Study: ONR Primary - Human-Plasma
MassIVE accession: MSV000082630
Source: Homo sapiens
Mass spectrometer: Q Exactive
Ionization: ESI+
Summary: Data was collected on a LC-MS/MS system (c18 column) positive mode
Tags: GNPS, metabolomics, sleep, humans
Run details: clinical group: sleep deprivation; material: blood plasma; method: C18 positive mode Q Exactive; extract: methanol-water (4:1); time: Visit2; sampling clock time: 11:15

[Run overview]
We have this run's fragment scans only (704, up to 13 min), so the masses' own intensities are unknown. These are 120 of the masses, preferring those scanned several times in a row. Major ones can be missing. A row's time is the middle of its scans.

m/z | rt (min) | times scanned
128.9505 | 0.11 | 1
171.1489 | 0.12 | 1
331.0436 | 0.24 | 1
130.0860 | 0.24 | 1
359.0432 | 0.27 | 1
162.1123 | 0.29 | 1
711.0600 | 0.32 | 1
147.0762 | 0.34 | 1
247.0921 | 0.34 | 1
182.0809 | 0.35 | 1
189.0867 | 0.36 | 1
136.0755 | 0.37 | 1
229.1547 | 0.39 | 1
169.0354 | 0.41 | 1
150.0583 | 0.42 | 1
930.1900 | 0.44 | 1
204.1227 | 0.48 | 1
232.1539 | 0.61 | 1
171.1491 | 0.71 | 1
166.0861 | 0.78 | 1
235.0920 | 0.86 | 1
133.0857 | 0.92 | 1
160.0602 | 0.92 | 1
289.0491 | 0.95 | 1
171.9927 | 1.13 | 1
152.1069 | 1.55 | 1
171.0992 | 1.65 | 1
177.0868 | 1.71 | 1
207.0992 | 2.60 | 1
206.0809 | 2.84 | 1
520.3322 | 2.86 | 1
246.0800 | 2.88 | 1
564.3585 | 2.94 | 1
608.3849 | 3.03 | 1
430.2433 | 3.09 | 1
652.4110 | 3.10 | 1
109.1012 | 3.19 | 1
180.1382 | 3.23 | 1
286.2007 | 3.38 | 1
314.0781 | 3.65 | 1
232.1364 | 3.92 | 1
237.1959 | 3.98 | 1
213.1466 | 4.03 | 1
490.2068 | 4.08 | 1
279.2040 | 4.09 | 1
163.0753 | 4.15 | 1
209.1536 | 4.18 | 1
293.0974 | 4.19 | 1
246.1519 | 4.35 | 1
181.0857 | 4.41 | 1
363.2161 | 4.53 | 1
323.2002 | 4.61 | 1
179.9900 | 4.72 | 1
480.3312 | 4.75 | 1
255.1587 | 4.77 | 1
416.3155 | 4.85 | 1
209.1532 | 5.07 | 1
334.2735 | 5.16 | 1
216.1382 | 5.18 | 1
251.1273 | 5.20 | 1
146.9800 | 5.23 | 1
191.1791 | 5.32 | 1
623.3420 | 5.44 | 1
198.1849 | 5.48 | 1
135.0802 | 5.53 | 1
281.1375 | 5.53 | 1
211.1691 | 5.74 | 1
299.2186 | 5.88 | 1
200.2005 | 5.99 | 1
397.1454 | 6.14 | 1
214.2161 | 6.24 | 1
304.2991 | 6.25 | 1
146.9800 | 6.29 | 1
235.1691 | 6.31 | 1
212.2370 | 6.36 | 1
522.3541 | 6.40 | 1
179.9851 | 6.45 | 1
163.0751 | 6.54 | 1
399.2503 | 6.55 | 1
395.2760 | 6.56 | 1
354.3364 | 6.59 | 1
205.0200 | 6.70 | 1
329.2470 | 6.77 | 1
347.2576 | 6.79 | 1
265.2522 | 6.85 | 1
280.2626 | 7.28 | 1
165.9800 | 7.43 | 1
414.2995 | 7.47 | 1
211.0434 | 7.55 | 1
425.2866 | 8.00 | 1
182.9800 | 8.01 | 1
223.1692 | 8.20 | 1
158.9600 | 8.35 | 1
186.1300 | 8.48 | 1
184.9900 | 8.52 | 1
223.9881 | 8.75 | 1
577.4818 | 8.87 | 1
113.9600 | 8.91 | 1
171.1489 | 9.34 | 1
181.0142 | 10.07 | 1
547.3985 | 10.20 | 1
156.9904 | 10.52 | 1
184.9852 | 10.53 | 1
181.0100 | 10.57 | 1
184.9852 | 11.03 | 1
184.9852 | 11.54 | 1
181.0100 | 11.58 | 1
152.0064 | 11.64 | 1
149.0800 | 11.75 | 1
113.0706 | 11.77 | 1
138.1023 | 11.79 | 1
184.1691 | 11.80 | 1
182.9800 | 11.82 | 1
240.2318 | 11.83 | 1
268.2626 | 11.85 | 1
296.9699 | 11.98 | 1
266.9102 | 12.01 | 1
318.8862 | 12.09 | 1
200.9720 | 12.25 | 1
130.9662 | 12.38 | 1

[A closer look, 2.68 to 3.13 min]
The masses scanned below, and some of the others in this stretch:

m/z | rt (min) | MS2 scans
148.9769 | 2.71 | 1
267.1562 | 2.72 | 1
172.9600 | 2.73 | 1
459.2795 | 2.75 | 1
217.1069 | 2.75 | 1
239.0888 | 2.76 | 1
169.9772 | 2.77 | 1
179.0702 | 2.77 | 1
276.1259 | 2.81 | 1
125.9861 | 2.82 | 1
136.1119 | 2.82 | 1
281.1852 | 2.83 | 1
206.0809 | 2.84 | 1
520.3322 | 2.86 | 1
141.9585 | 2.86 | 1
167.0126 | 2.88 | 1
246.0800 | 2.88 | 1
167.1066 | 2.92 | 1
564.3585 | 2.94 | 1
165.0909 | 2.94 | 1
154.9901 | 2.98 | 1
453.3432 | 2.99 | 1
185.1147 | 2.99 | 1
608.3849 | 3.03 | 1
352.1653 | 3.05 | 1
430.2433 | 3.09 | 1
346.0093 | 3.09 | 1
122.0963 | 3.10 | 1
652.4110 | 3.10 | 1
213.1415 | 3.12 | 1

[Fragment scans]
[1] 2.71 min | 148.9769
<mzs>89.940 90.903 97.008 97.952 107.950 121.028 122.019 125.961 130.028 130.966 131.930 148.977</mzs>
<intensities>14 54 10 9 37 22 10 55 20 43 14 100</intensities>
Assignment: Reads as inorganic or metal-containing ion. Confidence 0.80.

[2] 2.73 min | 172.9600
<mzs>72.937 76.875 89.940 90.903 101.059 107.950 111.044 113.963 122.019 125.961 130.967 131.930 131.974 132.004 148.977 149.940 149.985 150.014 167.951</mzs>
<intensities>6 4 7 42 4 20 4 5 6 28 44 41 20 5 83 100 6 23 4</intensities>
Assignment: Reads as inorganic or metal-containing ion. Confidence 0.80.

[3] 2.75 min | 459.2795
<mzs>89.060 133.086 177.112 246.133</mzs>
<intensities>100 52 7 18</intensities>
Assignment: [M+H]+ of C20H42O11, probably decaethylene glycol, OCCOCCOCCOCCOCCOCCOCCOCCOCCOCCO. Confidence 0.89.
Ranked candidates for C20H42O11 [M+H]+: decaethylene glycol, OCCOCCOCCOCCOCCOCCOCCOCCOCCOCCO (0.89); something else (0.11)
Peak assignments: 177.112 C8H17O4+ from *CCOCCOCCOCCO; 133.086 C6H13O3+ from *CCOCCOCCO; 89.060 C4H9O2+ from *CCOCCO

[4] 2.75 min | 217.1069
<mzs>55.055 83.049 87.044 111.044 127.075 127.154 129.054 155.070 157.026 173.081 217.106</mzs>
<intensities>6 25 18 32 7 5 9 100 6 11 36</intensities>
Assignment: C10H17O5+; most likely C10H16O5 as [M+H]+. No structure assigned. Confidence 0.80.
Peak assignments: 217.106 C10H17O5+ precursor; 173.081 C8H13O4+; 155.070 C8H11O3+; 129.054 C6H9O3+; 127.075 C7H11O2+; 111.044 C6H7O2+; 87.044 C4H7O2+; 83.049 C5H7O+; 55.055 C4H7+

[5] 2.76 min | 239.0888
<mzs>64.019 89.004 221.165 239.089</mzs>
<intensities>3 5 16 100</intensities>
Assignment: Appears at about the same time as scan 4, and the two masses fit one molecule, C10H16O5, as [M+H]+ there and [M+Na]+ here. That would make the ion C10H16NaO5+.

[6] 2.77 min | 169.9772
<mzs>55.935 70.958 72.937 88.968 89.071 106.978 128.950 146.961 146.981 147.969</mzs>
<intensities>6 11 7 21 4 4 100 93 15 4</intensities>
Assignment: Reads as inorganic or metal-containing ion. Confidence 0.80.

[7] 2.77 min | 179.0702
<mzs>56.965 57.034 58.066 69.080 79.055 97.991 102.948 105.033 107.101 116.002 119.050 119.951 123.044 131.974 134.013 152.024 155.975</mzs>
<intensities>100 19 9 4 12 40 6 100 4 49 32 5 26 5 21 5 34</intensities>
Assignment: Tentative composition C10H11O3+. This spectrum alone may not be enough to confirm it.

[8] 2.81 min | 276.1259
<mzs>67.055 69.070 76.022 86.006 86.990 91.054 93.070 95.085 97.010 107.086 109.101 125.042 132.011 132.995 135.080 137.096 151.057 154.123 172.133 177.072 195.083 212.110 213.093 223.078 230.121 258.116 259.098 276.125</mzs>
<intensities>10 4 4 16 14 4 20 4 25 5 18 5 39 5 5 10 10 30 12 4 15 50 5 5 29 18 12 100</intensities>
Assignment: Tentatively 2-(7-carboxyheptyl)-1,3-thiazolidine-4-carboxylic acid, O=C(O)CCCCCCCC1NC(C(=O)O)CS1 (C12H21NO4S, [M+H]+). Confidence 0.68. Class: Carboxylic acids and derivatives.
Ranked candidates for C12H21NO4S [M+H]+: 2-(7-carboxyheptyl)-1,3-thiazolidine-4-carboxylic acid, O=C(O)CCCCCCCC1NC(C(=O)O)CS1 (0.68); something else (0.32)
Peak assignments: 276.125 C12H22NO4S+ precursor; 258.116 C12H20NO3S+; 230.121 C11H20NO2S+; 223.078 C12H15O2S+; 212.110 C11H18NOS+; 195.083 C11H15OS+; 177.072 C11H13S+; 172.133 C9H18NO2+; 154.123 C9H16NO+; 151.057 C9H11S+; 137.096 C9H13O+; 135.080 C9H11O+; 132.995 C4H5O3S+; 132.011 C4H6NO2S+; 125.042 C7H9S+; 109.101 C8H13+; 107.086 C8H11+; 97.010 C5H5S+; 95.085 C7H11+; 93.070 C7H9+; 91.054 C7H7+; 86.990 C3H3OS+; 86.006 C3H4NS+; 76.022 C2H6NS+; 69.070 C5H9+; 67.055 C5H7+

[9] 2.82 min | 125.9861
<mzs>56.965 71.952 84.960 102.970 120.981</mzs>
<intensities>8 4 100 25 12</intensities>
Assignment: Reads as calcium adduct ion (CaC3H4NO2+). Confidence 0.65.

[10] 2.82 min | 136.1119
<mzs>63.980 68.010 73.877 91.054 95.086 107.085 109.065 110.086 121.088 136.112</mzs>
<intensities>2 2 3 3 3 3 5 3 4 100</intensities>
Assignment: The ion is C9H14N+.

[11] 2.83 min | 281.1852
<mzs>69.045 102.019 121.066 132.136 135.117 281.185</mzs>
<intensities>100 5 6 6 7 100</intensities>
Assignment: C15H25N2O3+; most likely C15H24N2O3 as [M+H]+. No structure assigned. Confidence 0.72.
Peak assignments: 281.185 C15H25N2O3+ precursor; 135.117 C10H15+; 102.019 C3H4NO3+; 69.045 C3H5N2+

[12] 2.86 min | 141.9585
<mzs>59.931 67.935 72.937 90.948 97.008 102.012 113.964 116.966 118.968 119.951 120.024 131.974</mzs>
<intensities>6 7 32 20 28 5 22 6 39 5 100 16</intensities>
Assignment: Reads as inorganic or metal-containing ion. Confidence 0.80.

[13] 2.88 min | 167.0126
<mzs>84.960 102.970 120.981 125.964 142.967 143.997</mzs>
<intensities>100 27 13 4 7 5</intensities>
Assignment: Reads as inorganic or metal-containing ion. Confidence 0.80.

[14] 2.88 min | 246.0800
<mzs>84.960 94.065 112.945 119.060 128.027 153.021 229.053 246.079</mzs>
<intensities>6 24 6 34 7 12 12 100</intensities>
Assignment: C13H13ClN3+; most likely C13H12ClN3 as [M+H]+. No structure assigned. Confidence 0.83. Class: Benzene and substituted derivatives.
Peak assignments: 246.079 C13H13ClN3+ precursor; 229.053 C13H10ClN2+; 153.021 C7H6ClN2+; 128.027 C6H7ClN+; 119.060 C7H7N2+; 94.065 C6H8N+

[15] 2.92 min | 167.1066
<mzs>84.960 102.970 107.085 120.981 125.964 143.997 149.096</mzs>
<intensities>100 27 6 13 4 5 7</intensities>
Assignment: Tentative composition C10H15O2+. Some main peaks are unassigned, so the spectrum may be mixed.

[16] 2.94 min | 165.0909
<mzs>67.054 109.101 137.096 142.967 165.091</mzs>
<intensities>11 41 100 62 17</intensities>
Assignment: Tentatively Duroquinone, CC1=C(C)C(=O)C(C)=C(C)C1=O (C10H12O2, [M+H]+). Confidence 0.66. Class: Organooxygen compounds.
Ranked candidates for C10H12O2 [M+H]+: Duroquinone, CC1=C(C)C(=O)C(C)=C(C)C1=O (0.66); something else (0.34)
Peak assignments: 165.091 C10H13O2+ precursor; 137.096 C9H13O+; 109.101 C8H13+; 67.054 C5H7+

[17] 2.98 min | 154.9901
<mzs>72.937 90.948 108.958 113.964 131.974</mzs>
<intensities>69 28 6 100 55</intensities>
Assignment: Reads as inorganic or metal-containing ion. Confidence 0.80.

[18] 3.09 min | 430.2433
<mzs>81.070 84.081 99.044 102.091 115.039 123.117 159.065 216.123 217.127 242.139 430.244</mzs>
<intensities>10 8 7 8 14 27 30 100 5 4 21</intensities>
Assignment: [M+H]+ of C21H35NO8, probably COC(=O)CCC(=O)OCCN1C(C)(C)CC(OC(=O)CCC(=O)OC)CC1(C)C. Confidence 0.78. Class: Carboxylic acids and derivatives.
Ranked candidates for C21H35NO8 [M+H]+: COC(=O)CCC(=O)OCCN1C(C)(C)CC(OC(=O)CCC(=O)OC)CC1(C)C (0.78); something else (0.22)
Peak assignments: 430.244 C21H36NO8+ precursor; 242.139 C12H20NO4+; 216.123 C10H18NO4+; 159.065 C7H11O4+ from *CCOC(=O)CCC(=O)OC; 123.117 C9H15+; 115.039 C5H7O3+ from *C(=O)CCC(=O)OC; 102.091 C5H12NO+; 99.044 C5H7O2+; 84.081 C5H10N+ tetrahydropyridinium (piperidine type); 81.070 C6H9+

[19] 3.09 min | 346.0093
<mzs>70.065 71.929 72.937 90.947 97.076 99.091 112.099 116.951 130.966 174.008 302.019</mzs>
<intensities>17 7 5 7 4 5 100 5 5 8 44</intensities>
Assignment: Precursor loses CO2 to 302.019. By mass alone: 99.091 C5H11N2+, 70.065 C4H8N+. Possible markers: 70.065 (proline immonium).

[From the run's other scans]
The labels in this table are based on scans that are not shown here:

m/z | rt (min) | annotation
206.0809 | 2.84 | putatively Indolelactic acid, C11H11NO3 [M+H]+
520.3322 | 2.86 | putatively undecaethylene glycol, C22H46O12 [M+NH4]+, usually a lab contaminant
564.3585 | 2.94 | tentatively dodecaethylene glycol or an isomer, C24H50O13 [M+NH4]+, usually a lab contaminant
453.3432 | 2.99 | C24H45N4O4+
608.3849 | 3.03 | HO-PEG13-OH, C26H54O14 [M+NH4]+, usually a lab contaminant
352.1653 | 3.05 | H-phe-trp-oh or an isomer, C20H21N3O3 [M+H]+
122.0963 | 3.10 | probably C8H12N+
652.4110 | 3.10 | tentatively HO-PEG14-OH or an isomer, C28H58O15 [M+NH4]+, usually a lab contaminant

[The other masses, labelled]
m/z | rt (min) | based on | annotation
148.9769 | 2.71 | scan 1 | probably an inorganic or metal-containing ion
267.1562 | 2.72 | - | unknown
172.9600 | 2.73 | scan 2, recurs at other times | probably an inorganic or metal-containing ion (perhaps background, or a peak's tail)
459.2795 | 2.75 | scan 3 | likely decaethylene glycol, C20H42O11 [M+H]+, usually a lab contaminant
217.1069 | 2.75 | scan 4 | probably C10H16O5 [M+H]+
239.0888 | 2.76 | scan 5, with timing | probably [M+Na]+ of the molecule that gives 217.1069 (C10H16O5)
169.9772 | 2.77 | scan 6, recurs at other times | probably an inorganic or metal-containing ion (perhaps background, or a peak's tail)
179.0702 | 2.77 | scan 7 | tentatively C10H11O3+
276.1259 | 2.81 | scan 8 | tentatively 2-(7-carboxyheptyl)-1,3-thiazolidine-4-carboxylic acid, C12H21NO4S [M+H]+
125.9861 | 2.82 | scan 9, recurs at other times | probably a calcium adduct ion (perhaps background, or a peak's tail)
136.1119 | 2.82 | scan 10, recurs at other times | probably C9H14N+ (perhaps background, or a peak's tail)
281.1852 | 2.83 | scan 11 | probably C15H24N2O3 [M+H]+
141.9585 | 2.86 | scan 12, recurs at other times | probably an inorganic or metal-containing ion (perhaps background, or a peak's tail)
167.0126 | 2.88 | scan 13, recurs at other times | probably an inorganic or metal-containing ion (perhaps background, or a peak's tail)
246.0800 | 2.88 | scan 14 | probably C13H12ClN3 [M+H]+
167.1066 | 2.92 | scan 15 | tentatively C10H15O2+ (the spectrum may be mixed)
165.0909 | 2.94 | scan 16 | tentatively Duroquinone, C10H12O2 [M+H]+
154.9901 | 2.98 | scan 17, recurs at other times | probably an inorganic or metal-containing ion (perhaps background, or a peak's tail)
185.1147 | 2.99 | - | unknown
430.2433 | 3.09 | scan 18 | likely COC(=O)CCC(=O)OCCN1C(C)(C)CC(OC(=O)CCC(=O)OC)CC1(C)C, C21H35NO8 [M+H]+, usually a lab contaminant
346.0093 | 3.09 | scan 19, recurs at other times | unknown (perhaps background, or a peak's tail)
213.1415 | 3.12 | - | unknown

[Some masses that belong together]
- At 2.75 min, 2 masses probably come from one molecule, C10H16O5: 217.1069 [M+H]+ and 239.0888 [M+Na]+.